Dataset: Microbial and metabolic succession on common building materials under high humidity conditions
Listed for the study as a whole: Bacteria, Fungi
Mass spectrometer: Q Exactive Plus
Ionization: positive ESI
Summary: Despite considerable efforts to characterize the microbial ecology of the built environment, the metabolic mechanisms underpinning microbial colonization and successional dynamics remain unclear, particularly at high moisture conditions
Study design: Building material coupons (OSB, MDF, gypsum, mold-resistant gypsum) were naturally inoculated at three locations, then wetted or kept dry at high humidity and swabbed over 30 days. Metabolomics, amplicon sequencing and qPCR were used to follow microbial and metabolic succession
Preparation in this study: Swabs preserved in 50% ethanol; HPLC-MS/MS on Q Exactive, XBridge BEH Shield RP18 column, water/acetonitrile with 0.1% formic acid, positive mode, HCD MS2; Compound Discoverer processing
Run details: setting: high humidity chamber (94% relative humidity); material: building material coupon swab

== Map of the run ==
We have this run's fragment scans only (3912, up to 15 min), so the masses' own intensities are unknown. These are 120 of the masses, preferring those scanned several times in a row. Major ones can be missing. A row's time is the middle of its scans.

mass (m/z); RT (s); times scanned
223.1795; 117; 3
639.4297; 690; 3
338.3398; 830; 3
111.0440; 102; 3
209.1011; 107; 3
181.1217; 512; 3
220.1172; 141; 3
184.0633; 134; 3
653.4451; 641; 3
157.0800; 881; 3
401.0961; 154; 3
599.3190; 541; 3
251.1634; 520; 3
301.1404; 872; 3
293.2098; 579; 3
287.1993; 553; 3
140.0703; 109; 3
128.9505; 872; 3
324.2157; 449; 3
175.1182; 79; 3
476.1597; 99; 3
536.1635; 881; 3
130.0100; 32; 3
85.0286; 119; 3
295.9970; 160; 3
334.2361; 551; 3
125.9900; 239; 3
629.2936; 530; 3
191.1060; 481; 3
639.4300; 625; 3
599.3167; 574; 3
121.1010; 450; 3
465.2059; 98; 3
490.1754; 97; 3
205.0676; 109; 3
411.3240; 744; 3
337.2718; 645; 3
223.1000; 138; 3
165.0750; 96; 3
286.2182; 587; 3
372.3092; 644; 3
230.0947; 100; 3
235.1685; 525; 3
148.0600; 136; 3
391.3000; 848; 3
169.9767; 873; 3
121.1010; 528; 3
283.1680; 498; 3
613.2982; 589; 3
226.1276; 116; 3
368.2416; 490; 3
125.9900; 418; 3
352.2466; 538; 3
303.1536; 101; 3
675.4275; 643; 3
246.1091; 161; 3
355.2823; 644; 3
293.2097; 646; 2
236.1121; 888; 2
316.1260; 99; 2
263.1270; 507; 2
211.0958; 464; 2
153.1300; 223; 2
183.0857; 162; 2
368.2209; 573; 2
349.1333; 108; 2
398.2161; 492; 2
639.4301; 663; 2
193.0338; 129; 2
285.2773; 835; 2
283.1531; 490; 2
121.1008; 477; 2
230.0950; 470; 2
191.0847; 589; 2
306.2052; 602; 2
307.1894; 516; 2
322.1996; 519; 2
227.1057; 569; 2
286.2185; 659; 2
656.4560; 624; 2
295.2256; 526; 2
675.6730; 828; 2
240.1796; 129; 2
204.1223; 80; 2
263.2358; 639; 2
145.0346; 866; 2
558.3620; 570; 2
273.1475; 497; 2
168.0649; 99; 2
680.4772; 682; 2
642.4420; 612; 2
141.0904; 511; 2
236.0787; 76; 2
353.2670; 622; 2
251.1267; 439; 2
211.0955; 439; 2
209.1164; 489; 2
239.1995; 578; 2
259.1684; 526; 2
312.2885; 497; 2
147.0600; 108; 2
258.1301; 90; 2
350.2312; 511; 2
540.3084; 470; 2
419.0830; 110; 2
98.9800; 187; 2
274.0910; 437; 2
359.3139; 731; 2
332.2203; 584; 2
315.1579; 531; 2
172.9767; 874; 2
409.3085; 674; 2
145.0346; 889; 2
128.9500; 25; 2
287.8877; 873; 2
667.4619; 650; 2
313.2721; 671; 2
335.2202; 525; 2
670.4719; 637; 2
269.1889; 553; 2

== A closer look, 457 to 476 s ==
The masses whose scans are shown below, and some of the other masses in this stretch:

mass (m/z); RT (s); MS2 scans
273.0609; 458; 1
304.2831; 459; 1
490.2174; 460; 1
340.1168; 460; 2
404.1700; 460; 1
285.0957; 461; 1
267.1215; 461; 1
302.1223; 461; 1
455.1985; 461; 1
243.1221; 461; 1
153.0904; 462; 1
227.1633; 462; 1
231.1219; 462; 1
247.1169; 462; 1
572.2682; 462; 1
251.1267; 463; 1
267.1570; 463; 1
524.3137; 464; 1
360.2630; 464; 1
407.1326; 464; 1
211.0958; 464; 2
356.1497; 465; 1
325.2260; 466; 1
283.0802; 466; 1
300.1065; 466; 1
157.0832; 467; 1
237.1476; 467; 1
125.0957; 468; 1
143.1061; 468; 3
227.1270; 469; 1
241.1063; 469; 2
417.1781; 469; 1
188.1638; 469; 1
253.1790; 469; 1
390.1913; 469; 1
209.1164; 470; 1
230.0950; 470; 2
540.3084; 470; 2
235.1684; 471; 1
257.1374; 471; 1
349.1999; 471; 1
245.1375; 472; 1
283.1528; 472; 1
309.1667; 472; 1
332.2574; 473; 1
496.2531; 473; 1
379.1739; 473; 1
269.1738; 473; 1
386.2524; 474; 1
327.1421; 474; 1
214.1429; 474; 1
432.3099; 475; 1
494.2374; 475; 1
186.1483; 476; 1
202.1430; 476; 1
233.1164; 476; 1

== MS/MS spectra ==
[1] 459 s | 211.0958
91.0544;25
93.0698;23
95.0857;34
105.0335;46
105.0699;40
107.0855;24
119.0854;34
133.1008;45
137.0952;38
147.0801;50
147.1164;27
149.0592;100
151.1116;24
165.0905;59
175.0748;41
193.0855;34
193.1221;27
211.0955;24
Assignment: Ion formula C11H15O4+; adduct and structure open.
Assigned peaks:
- 91.0544 C7H7+ (loss of C4H8O4)
- 93.0698 C7H9+ (loss of C4H6O4)
- 95.0857 C7H11+ (loss of C4H4O4)
- 105.0335 C7H5O+ (loss of C4H10O3)
- 105.0699 C8H9+ (loss of C3H6O4)
- 107.0855 C8H11+ (loss of C3H4O4)
- 119.0854 C9H11+ (loss of C2H4O4)
- 133.1008 C10H13+ (loss of CH2O4)
- 137.0952 C9H13O+ (loss of C2H2O3)
- 147.0801 C10H11O+ (loss of CH2O2 + H2O)
- 149.0592 C9H9O2+ (loss of C2H6O2)
- 165.0905 C10H13O2+ (loss of CH2O2)
- 175.0748 C11H11O2+ (loss of 2 H2O)
- 193.0855 C11H13O3+ (loss of H2O)
- 211.0955 C11H15O4+ (precursor)

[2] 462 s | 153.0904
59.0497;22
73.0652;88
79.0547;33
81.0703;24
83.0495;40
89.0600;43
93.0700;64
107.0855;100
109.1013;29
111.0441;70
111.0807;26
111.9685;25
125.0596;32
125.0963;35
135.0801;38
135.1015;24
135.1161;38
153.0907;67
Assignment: Ion formula C9H13O2+; adduct and structure open.
Assigned peaks:
- 59.0497 C3H7O+ (loss of C6H6O)
- 73.0652 C4H9O+ (loss of C5H4O)
- 79.0547 C6H7+ (loss of C3H6O2)
- 81.0703 C6H9+ (loss of C3H4O2)
- 83.0495 C5H7O+ (loss of C4H6O)
- 93.0700 C7H9+ (loss of C2H4O2)
- 107.0855 C8H11+ (loss of CH2O2)
- 109.1013 C8H13+ (loss of CO2)
- 111.0441 C6H7O2+ (loss of C3H6)
- 111.0807 C7H11O+ (loss of C2H2O)
- 125.0596 C7H9O2+ (loss of C2H4)
- 125.0963 C8H13O+ (loss of CO)
- 135.0801 C9H11O+ (loss of H2O)
- 153.0907 C9H13O2+ (precursor)

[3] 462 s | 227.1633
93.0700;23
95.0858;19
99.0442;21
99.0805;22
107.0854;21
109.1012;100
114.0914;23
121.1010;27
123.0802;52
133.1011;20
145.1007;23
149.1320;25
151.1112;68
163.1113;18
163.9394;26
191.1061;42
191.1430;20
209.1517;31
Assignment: Ion C13H23O3+, likely [M+H]+ of C13H22O3; structure open.
Possible structures for C13H22O3 [M+H]+ (probability):
- 6,6-dimethyl-2,5,10-undecanetrione, CC(=O)CCCC(C)(C)C(=O)CCC(C)=O (19%)
- none of these (81%)
Assigned peaks:
- 93.0700 C7H9+ (loss of C6H14O3)
- 95.0858 C7H11+ (loss of C6H12O3)
- 99.0442 C5H7O2+ (loss of C8H16O)
- 99.0805 C6H11O+ (loss of C7H12O2)
- 107.0854 C8H11+ (loss of C5H12O3)
- 109.1012 C8H13+ (loss of C5H10O3)
- 121.1010 C9H13+ (loss of C4H10O3)
- 123.0802 C8H11O+ (loss of C5H12O2)
- 133.1011 C10H13+
- 145.1007 C11H13+
- 149.1320 C11H17+ (loss of C2H6O3)
- 151.1112 C10H15O+ (loss of C3H8O2)
- 163.1113 C11H15O+
- 191.1430 C13H19O+ (loss of 2 H2O)

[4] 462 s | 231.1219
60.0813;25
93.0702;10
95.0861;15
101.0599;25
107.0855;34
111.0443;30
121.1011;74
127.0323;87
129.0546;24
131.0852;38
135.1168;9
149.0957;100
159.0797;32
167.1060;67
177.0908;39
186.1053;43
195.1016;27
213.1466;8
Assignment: Ion C11H19O5+, likely [M+H]+ of C11H18O5; structure open.
Assigned peaks:
- 93.0702 C7H9+ (loss of C4H10O5)
- 95.0861 C7H11+ (loss of C4H8O5)
- 101.0599 C5H9O2+ (loss of C6H10O3)
- 107.0855 C8H11+ (loss of C3H8O5)
- 111.0443 C6H7O2+ (loss of C5H12O3)
- 121.1011 C9H13+ (loss of C2H6O5)
- 129.0546 C6H9O3+ (loss of C5H10O2)
- 131.0852 C10H11+
- 135.1168 C10H15+ (loss of CH4O5)
- 149.0957 C10H13O+
- 159.0797 C11H11O+
- 167.1060 C10H15O2+ (loss of CH2O2 + H2O)
- 177.0908 C11H13O2+ (loss of 3 H2O)
- 195.1016 C11H15O3+ (loss of 2 H2O)

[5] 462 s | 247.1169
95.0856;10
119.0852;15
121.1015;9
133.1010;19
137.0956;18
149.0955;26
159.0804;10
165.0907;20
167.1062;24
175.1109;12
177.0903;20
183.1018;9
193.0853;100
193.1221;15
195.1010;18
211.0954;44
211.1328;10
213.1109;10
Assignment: Ion C11H19O6+, likely [M+H]+ of C11H18O6; structure open.
Assigned peaks:
- 95.0856 C7H11+ (loss of C4H8O6)
- 119.0852 C9H11+
- 121.1015 C9H13+ (loss of C2H6O6)
- 133.1010 C10H13+
- 137.0956 C9H13O+ (loss of C2H6O5)
- 149.0955 C10H13O+
- 165.0907 C10H13O2+
- 167.1062 C10H15O2+ (loss of CH4O4)
- 183.1018 C10H15O3+ (loss of CH2O2 + H2O)
- 193.0853 C11H13O3+ (loss of 3 H2O)
- 211.0954 C11H15O4+ (loss of 2 H2O)

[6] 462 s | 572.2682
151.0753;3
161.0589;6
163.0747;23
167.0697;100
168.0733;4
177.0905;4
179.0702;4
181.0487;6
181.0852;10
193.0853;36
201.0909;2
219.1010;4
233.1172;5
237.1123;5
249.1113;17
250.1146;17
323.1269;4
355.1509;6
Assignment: [M+NH4]+ of C27H38O12; a weak lead is Ssioriside, COc1cc(CC(CO)C(COC2OCC(O)C(O)C2O)Cc2cc(OC)c(O)c(OC)c2)cc(OC)c1O or something close to it. Likely class: Lignan glycosides.
Assigned peaks:
- 161.0589 C10H9O2+
- 163.0747 C10H11O2+
- 167.0697 C9H11O3+
- 177.0905 C11H13O2+
- 179.0702 C10H11O3+
- 181.0487 C9H9O4+
- 181.0852 C10H13O3+
- 193.0853 C11H13O3+
- 219.1010 C13H15O3+
- 233.1172 C14H17O3+
- 237.1123 C13H17O4+
- 249.1113 C14H17O4+

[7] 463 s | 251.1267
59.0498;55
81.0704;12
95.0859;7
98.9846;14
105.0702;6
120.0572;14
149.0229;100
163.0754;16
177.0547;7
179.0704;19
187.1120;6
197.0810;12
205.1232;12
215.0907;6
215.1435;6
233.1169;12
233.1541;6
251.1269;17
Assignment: Ion C14H19O4+, likely [M+H]+ of C14H18O4; structure open. This scan alone may not settle the call.
Possible structures for C14H18O4 [M+H]+ (probability):
- Penicillone A, CC1C2CCC(=O)C3C(=O)C1(C)C(=O)C(C)(O)C32 (19%)
- none of these (81%)
Assigned peaks:
- 59.0498 C3H7O+ (loss of C11H12O3)
- 81.0704 C6H9+ (loss of C8H10O4)
- 95.0859 C7H11+ (loss of C7H8O4)
- 105.0702 C8H9+ (loss of C6H10O4)
- 120.0572 C8H8O+•
- 149.0229 C8H5O3+ (loss of C6H14O)
- 163.0754 C10H11O2+ (loss of C4H8O2)
- 177.0547 C10H9O3+ (loss of C4H10O)
- 179.0704 C10H11O3+ (loss of C4H8O)
- 187.1120 C13H15O+ (loss of CH2O2 + H2O)
- 197.0810 C10H13O4+ (loss of C4H6)
- 233.1169 C14H17O3+ (loss of H2O)
- 251.1269 C14H19O4+ (precursor)

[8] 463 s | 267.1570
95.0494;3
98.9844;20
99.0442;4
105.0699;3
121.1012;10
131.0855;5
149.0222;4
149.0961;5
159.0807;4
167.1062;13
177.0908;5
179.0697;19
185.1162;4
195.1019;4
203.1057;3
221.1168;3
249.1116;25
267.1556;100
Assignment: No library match. Formula: undetermined. Mass differences fit C2H6O to 221.1168, C6H10O4 to 121.1012. Low-mass fragments fit 99.0442 C5H7O2+.

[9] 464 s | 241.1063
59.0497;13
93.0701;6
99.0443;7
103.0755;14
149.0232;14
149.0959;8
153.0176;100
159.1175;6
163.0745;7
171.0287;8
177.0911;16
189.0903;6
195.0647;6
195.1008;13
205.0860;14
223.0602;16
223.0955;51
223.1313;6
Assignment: Ion C12H17O5+, likely [M+H]+ of C12H16O5; structure open.
Assigned peaks:
- 59.0497 C3H7O+ (loss of C9H10O4)
- 93.0701 C7H9+ (loss of C5H8O5)
- 99.0443 C5H7O2+ (loss of C7H10O3)
- 103.0755 C5H11O2+ (loss of C7H6O3)
- 149.0959 C10H13O+ (loss of C2H4O4)
- 153.0176 C7H5O4+ (loss of C5H12O)
- 163.0745 C10H11O2+ (loss of C2H6O3)
- 171.0287 C7H7O5+ (loss of C5H10)
- 177.0911 C11H13O2+ (loss of CH2O2 + H2O)
- 195.0647 C10H11O4+ (loss of C2H6O)
- 195.1008 C11H15O3+ (loss of CH2O2)
- 205.0860 C12H13O3+ (loss of 2 H2O)
- 223.0955 C12H15O4+ (loss of H2O)

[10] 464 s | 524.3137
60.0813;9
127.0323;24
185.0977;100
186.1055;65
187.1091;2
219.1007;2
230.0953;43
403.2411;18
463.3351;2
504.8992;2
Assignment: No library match. Tentative formulas, best first: C27H46N3O5S+ 0.23. Low-mass fragments fit 60.0813 C3H10N+.

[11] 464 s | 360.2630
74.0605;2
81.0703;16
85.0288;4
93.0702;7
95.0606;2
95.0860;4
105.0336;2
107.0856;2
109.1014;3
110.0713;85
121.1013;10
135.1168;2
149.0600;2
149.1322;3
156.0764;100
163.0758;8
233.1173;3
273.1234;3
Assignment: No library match. Tentative formulas, best first: C21H34N3O2+ 0.47. Low-mass fragments fit 156.0764 C6H10N3O2+, 121.1013 C9H13+, 110.0713 C5H8N3+, 93.0702 C7H9+, 81.0703 C6H9+. Often a marker: 110.0713 (histidine immonium); isomers are possible.

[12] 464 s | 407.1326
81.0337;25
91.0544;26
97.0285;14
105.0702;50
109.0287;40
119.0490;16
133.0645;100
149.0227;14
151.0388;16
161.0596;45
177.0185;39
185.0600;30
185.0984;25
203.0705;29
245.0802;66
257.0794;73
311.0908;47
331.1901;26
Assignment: Ion C20H23O9+, likely [M+H]+ of C20H22O9; structure open.
Assigned peaks:
- 81.0337 C5H5O+
- 91.0544 C7H7+
- 97.0285 C5H5O2+
- 105.0702 C8H9+
- 109.0287 C6H5O2+
- 119.0490 C8H7O+
- 133.0645 C9H9O+
- 149.0227 C8H5O3+
- 151.0388 C8H7O3+
- 161.0596 C10H9O2+
- 177.0185 C9H5O4+
- 185.0600 C12H9O2+
- 203.0705 C12H11O3+
- 245.0802 C14H13O4+ (loss of C6H10O5)
- 257.0794 C15H13O4+ (loss of C5H10O5)
- 311.0908 C18H15O5+

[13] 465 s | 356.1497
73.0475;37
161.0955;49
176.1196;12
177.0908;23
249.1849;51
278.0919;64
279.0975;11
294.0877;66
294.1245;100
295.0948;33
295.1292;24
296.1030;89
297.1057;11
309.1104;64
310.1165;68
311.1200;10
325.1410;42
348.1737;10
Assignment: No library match. Formula: undetermined.

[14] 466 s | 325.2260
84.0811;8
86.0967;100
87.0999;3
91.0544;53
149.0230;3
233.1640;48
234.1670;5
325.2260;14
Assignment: [M]+ of Denatonium (C21H29N2O); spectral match. CC[N+](CC)(CC(=O)Nc1c(C)cccc1C)Cc1ccccc1.
Assigned peaks:
- 84.0811 C5H10N+
- 86.0967 C5H12N+
- 91.0544 C7H7+ benzyl/tropylium
- 233.1640 C14H21N2O+ (loss of C7H8)
- 325.2260 C21H29N2O+ (precursor)

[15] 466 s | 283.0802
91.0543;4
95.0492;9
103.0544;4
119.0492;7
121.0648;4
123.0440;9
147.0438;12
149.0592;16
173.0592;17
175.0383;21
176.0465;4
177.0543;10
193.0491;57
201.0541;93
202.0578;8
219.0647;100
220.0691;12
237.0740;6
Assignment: Ion C13H15O7+, likely [M+H]+ of C13H14O7; structure open.
Assigned peaks:
- 95.0492 C6H7O+ (loss of C7H8O6)
- 103.0544 C8H7+ (loss of C5H8O7)
- 119.0492 C8H7O+ (loss of C5H8O6)
- 121.0648 C8H9O+ (loss of C5H6O6)
- 123.0440 C7H7O2+ (loss of C6H8O5)
- 147.0438 C9H7O2+ (loss of C4H8O5)
- 149.0592 C9H9O2+ (loss of C4H6O5)
- 173.0592 C11H9O2+ (loss of C2H6O5)
- 175.0383 C10H7O3+ (loss of C3H8O4)
- 177.0543 C10H9O3+ (loss of C3H6O4)
- 193.0491 C10H9O4+ (loss of C3H6O3)
- 201.0541 C12H9O3+
- 219.0647 C12H11O4+ (loss of CH2O2 + H2O)

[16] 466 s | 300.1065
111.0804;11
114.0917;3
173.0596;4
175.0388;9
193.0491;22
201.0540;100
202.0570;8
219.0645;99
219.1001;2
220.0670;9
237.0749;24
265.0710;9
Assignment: Elutes with scan 15, and together they fit one molecule, C13H14O7, as [M+H]+ there and [M+NH4]+ here. The ion is then C13H18NO7+.
Assigned peaks:
- 111.0804 C7H11O+ (loss of C6H7NO6)
- 175.0388 C10H7O3+
- 193.0491 C10H9O4+ (loss of C3H9NO3)
- 201.0540 C12H9O3+
- 219.0645 C12H11O4+
- 237.0749 C12H13O5+ (loss of CH5NO2)
- 265.0710 C13H13O6+ (loss of H2O + NH3)

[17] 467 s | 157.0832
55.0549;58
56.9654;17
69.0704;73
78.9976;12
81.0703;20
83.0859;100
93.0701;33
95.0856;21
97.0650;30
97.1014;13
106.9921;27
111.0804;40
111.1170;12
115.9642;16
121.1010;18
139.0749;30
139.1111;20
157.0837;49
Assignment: Tentative composition C6H14NaO3+. This scan alone may not settle the call.
Assigned peaks:
- 55.0549 C4H7+
- 69.0704 C5H9+
- 81.0703 C6H9+
- 83.0859 C6H11+
- 97.0650 C6H9O+
- 157.0837 C6H14NaO3+ (precursor)

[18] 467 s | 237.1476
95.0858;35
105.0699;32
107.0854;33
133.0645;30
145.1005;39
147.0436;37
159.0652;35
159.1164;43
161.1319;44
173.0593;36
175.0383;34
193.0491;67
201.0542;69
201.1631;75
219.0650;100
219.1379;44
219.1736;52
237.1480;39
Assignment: Ion formula C14H21O3+; adduct and structure open.
Assigned peaks:
- 95.0858 C7H11+ (loss of C7H10O3)
- 105.0699 C8H9+ (loss of C6H12O3)
- 107.0854 C8H11+ (loss of C6H10O3)
- 133.0645 C9H9O+ (loss of C5H12O2)
- 145.1005 C11H13+ (loss of C3H8O3)
- 159.1164 C12H15+ (loss of C2H6O3)
- 161.1319 C12H17+ (loss of C2H4O3)
- 219.1379 C14H19O2+ (loss of H2O)
- 237.1480 C14H21O3+ (precursor)

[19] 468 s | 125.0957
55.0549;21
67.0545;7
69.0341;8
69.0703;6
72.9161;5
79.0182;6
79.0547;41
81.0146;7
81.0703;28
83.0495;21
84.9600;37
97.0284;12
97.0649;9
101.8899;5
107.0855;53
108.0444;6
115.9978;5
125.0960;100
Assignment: Ion formula C8H13O+; adduct and structure open.
Assigned peaks:
- 55.0549 C4H7+ (loss of C4H6O)
- 67.0545 C5H7+ (loss of C3H6O)
- 69.0341 C4H5O+ (loss of C4H8)
- 69.0703 C5H9+ (loss of C3H4O)
- 79.0547 C6H7+ (loss of C2H6O)
- 81.0703 C6H9+ (loss of C2H4O)
- 83.0495 C5H7O+ (loss of C3H6)
- 97.0649 C6H9O+ (loss of C2H4)
- 107.0855 C8H11+ (loss of H2O)
- 125.0960 C8H13O+ (precursor)

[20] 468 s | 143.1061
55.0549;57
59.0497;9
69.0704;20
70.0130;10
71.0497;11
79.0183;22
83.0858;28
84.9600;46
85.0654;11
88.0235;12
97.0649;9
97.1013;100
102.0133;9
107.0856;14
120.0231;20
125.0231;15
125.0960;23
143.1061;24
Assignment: Ion C8H15O2+, likely [M+H]+ of C8H14O2; structure open.
Possible structures for C8H14O2 [M+H]+ (probability):
- CCCC1CCCC(=O)O1 (6%)
- 6-ethyl-3-methyloxan-2-one, CCC1CCC(C)C(=O)O1 (4%)
- 3,3-dimethyl-4-propyloxetan-2-one, CCCC1OC(=O)C1(C)C (3%)
- none of these (87%)
Assigned peaks:
- 55.0549 C4H7+ (loss of C4H8O2)
- 59.0497 C3H7O+ (loss of C5H8O)
- 69.0704 C5H9+ (loss of C3H6O2)
- 71.0497 C4H7O+ (loss of C4H8O)
- 83.0858 C6H11+ (loss of C2H4O2)
- 85.0654 C5H9O+ (loss of C3H6O)
- 97.0649 C6H9O+ (loss of C2H6O)
- 97.1013 C7H13+ (loss of CH2O2)
- 107.0856 C8H11+ (loss of 2 H2O)
- 125.0960 C8H13O+ (loss of H2O)
- 143.1061 C8H15O2+ (precursor)

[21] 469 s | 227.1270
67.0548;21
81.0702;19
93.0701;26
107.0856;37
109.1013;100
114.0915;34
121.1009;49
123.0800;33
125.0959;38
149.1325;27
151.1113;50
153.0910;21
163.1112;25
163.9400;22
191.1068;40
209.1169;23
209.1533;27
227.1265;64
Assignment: Ion C12H19O4+, likely [M+H]+ of C12H18O4; structure open.
Assigned peaks:
- 67.0548 C5H7+ (loss of C7H12O4)
- 81.0702 C6H9+ (loss of C6H10O4)
- 93.0701 C7H9+ (loss of C5H10O4)
- 107.0856 C8H11+ (loss of C4H8O4)
- 109.1013 C8H13+ (loss of C4H6O4)
- 121.1009 C9H13+ (loss of C3H6O4)
- 123.0800 C8H11O+ (loss of C4H8O3)
- 125.0959 C8H13O+ (loss of C4H6O3)
- 149.1325 C11H17+ (loss of CH2O4)
- 151.1113 C10H15O+ (loss of C2H4O3)
- 153.0910 C9H13O2+ (loss of C3H6O2)
- 163.1112 C11H15O+ (loss of CH2O2 + H2O)
- 191.1068 C12H15O2+ (loss of 2 H2O)
- 209.1169 C12H17O3+ (loss of H2O)
- 227.1265 C12H19O4+ (precursor)

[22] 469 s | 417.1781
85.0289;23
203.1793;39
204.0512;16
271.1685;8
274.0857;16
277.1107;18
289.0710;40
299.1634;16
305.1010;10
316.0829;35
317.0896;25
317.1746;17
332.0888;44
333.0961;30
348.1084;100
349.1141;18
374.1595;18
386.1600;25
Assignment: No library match. Formula: undetermined. Low-mass fragments fit 85.0289 C4H5O2+.

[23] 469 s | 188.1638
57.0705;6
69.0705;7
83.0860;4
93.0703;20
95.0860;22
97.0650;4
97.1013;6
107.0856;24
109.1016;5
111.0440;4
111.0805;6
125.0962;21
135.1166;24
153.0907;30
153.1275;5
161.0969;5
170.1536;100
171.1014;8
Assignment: Ion formula C10H22NO2+; adduct and structure open.
Assigned peaks:
- 57.0705 C4H9+ (loss of C6H13NO2)
- 69.0705 C5H9+ (loss of C5H13NO2)
- 83.0860 C6H11+ (loss of C4H11NO2)
- 93.0703 C7H9+
- 95.0860 C7H11+
- 97.0650 C6H9O+
- 97.1013 C7H13+ (loss of C3H9NO2)
- 107.0856 C8H11+
- 109.1016 C8H13+
- 111.0805 C7H11O+
- 125.0962 C8H13O+
- 135.1166 C10H15+ (loss of 2 H2O + NH3)
- 153.1275 C10H17O+ (loss of H2O + NH3)
- 170.1536 C10H20NO+ (loss of H2O)

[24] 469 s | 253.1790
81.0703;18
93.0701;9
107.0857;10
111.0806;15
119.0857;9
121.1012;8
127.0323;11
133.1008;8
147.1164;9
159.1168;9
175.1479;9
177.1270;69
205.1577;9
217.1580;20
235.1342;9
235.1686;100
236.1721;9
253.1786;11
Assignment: Ion C15H25O3+, likely [M+H]+ of C15H24O3; structure open.
Assigned peaks:
- 81.0703 C6H9+ (loss of C9H16O3)
- 93.0701 C7H9+ (loss of C8H16O3)
- 107.0857 C8H11+ (loss of C7H14O3)
- 111.0806 C7H11O+ (loss of C8H14O2)
- 119.0857 C9H11+ (loss of C6H14O3)
- 121.1012 C9H13+ (loss of C6H12O3)
- 133.1008 C10H13+ (loss of C5H12O3)
- 147.1164 C11H15+ (loss of C4H10O3)
- 159.1168 C12H15+
- 175.1479 C13H19+ (loss of C2H6O3)
- 177.1270 C12H17O+ (loss of C3H8O2)
- 205.1577 C14H21O+ (loss of CH4O2)
- 217.1580 C15H21O+ (loss of 2 H2O)
- 235.1686 C15H23O2+ (loss of H2O)
- 253.1786 C15H25O3+ (precursor)

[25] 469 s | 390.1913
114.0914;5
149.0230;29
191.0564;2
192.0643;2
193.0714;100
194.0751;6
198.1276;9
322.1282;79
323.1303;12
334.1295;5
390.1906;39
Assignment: Roquefortine C, C22H23N5O2, [M+H]+, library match (level 2). SMILES C=CC(C)(C)C12CC3C(O)=NC(=Cc4cnc[nH]4)C(=O)N3C1Nc1ccccc12. Compound class: Organoheterocyclic compounds / Indoles and derivatives.
Assigned peaks:
- 191.0564 C8H7N4O2+ (loss of C14H17N)
- 193.0714 C8H9N4O2+ (loss of C14H15N)
- 198.1276 C14H16N+ (loss of C8H8N4O2)
- 322.1282 C17H16N5O2+ (*C12CC3C(O)=NC(=Cc4cnc[nH]4)C(=O)N3C1Nc1ccccc12)
- 334.1295 C18H16N5O2+ (loss of C4H8)
- 390.1906 C22H24N5O2+ (precursor)

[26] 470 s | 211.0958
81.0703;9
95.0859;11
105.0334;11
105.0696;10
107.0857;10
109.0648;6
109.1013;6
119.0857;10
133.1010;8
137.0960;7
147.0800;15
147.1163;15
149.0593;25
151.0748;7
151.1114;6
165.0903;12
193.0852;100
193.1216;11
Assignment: Appears at about the same time as scan 5, and the two masses fit one molecule, C11H18O6, as [M+H]+ there and [M+H-2H2O]+ here. The ion is then C11H15O4+.
Assigned peaks:
- 81.0703 C6H9+ (loss of C5H6O4)
- 95.0859 C7H11+ (loss of C4H4O4)
- 105.0334 C7H5O+ (loss of C4H10O3)
- 105.0696 C8H9+ (loss of C3H6O4)
- 107.0857 C8H11+ (loss of C3H4O4)
- 109.0648 C7H9O+ (loss of C4H6O3)
- 109.1013 C8H13+ (loss of C3H2O4)
- 119.0857 C9H11+ (loss of C2H4O4)
- 133.1010 C10H13+ (loss of CH2O4)
- 137.0960 C9H13O+ (loss of C2H2O3)
- 147.0800 C10H11O+ (loss of CH2O2 + H2O)
- 149.0593 C9H9O2+ (loss of C2H6O2)
- 151.0748 C9H11O2+ (loss of C2H4O2)
- 165.0903 C10H13O2+ (loss of CH2O2)
- 193.0852 C11H13O3+ (loss of H2O)

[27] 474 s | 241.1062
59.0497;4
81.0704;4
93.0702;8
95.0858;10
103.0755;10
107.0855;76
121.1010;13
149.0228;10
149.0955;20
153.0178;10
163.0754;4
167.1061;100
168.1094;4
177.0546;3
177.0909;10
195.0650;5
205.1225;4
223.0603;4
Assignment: Ion C12H17O5+, likely [M+H]+ of C12H16O5; structure open.
Assigned peaks:
- 59.0497 C3H7O+ (loss of C9H10O4)
- 81.0704 C6H9+ (loss of C6H8O5)
- 93.0702 C7H9+ (loss of C5H8O5)
- 95.0858 C7H11+ (loss of C5H6O5)
- 103.0755 C5H11O2+ (loss of C7H6O3)
- 107.0855 C8H11+ (loss of C4H6O5)
- 121.1010 C9H13+ (loss of C3H4O5)
- 149.0955 C10H13O+ (loss of C2H4O4)
- 153.0178 C7H5O4+ (loss of C5H12O)
- 167.1061 C10H15O2+ (loss of C2H2O3)
- 177.0909 C11H13O2+ (loss of CH2O2 + H2O)
- 195.0650 C10H11O4+ (loss of C2H6O)

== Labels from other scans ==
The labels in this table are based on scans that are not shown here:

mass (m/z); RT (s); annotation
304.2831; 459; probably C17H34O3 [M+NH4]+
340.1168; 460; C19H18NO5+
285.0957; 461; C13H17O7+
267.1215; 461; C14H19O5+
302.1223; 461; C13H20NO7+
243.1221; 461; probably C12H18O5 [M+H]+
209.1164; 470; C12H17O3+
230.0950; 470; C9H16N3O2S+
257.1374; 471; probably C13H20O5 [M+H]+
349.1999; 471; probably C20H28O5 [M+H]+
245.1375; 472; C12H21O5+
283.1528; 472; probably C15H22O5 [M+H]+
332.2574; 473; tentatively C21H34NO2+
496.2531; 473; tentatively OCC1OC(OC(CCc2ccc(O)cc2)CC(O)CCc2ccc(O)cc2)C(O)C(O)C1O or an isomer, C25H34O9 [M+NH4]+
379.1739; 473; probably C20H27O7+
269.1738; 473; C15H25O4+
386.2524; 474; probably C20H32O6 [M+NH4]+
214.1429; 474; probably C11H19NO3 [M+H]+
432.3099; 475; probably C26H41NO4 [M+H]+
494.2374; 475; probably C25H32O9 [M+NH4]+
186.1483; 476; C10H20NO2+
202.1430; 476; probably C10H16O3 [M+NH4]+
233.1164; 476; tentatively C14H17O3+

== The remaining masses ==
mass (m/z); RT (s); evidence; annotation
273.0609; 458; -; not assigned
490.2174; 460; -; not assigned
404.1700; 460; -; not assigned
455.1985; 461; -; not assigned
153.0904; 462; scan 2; C9H13O2+
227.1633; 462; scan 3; probably C13H22O3 [M+H]+
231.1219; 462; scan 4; probably C11H18O5 [M+H]+
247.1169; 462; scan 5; probably C11H18O6 [M+H]+
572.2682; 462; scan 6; tentatively Ssioriside or an isomer, C27H38O12 [M+NH4]+
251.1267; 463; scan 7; probably C14H18O4 [M+H]+
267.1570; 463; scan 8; not assigned
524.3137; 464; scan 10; not assigned
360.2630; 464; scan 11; not assigned
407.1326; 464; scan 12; probably C20H22O9 [M+H]+
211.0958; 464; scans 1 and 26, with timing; probably [M+H-2H2O]+ of the molecule that gives 247.1169 (C11H18O6)
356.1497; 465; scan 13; not assigned
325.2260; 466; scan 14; putatively Denatonium, C21H29N2O [M]+, usually a lab contaminant
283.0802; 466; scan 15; probably C13H14O7 [M+H]+
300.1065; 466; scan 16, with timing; probably [M+NH4]+ of the molecule that gives 283.0802 (C13H14O7)
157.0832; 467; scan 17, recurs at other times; tentatively C6H14NaO3+ (perhaps background, or a peak's tail)
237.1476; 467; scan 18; C14H21O3+
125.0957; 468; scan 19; C8H13O+
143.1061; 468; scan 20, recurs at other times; probably C8H14O2 [M+H]+ (perhaps background, or a peak's tail)
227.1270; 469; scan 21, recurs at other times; probably C12H18O4 [M+H]+ (perhaps background, or a peak's tail)
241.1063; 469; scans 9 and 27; probably C12H16O5 [M+H]+
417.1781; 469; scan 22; not assigned
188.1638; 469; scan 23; C10H22NO2+
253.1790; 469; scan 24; probably C15H24O3 [M+H]+
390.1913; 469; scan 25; putatively Roquefortine C, C22H23N5O2 [M+H]+
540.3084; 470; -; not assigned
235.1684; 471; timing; probably [M+H-H2O]+ of the molecule that gives 253.1790 (C15H24O3)
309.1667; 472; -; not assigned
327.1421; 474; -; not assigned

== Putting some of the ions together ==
- At 462 s, 2 masses probably come from one molecule, C11H18O6: 247.1169 [M+H]+ and 211.0958 [M+H-2H2O]+.
- At 466 s, 2 masses probably come from one molecule, C13H14O7: 283.0802 [M+H]+ and 300.1065 [M+NH4]+.
- At 469 s, 2 masses probably come from one molecule, C15H24O3: 253.1790 [M+H]+ and 235.1684 [M+H-H2O]+.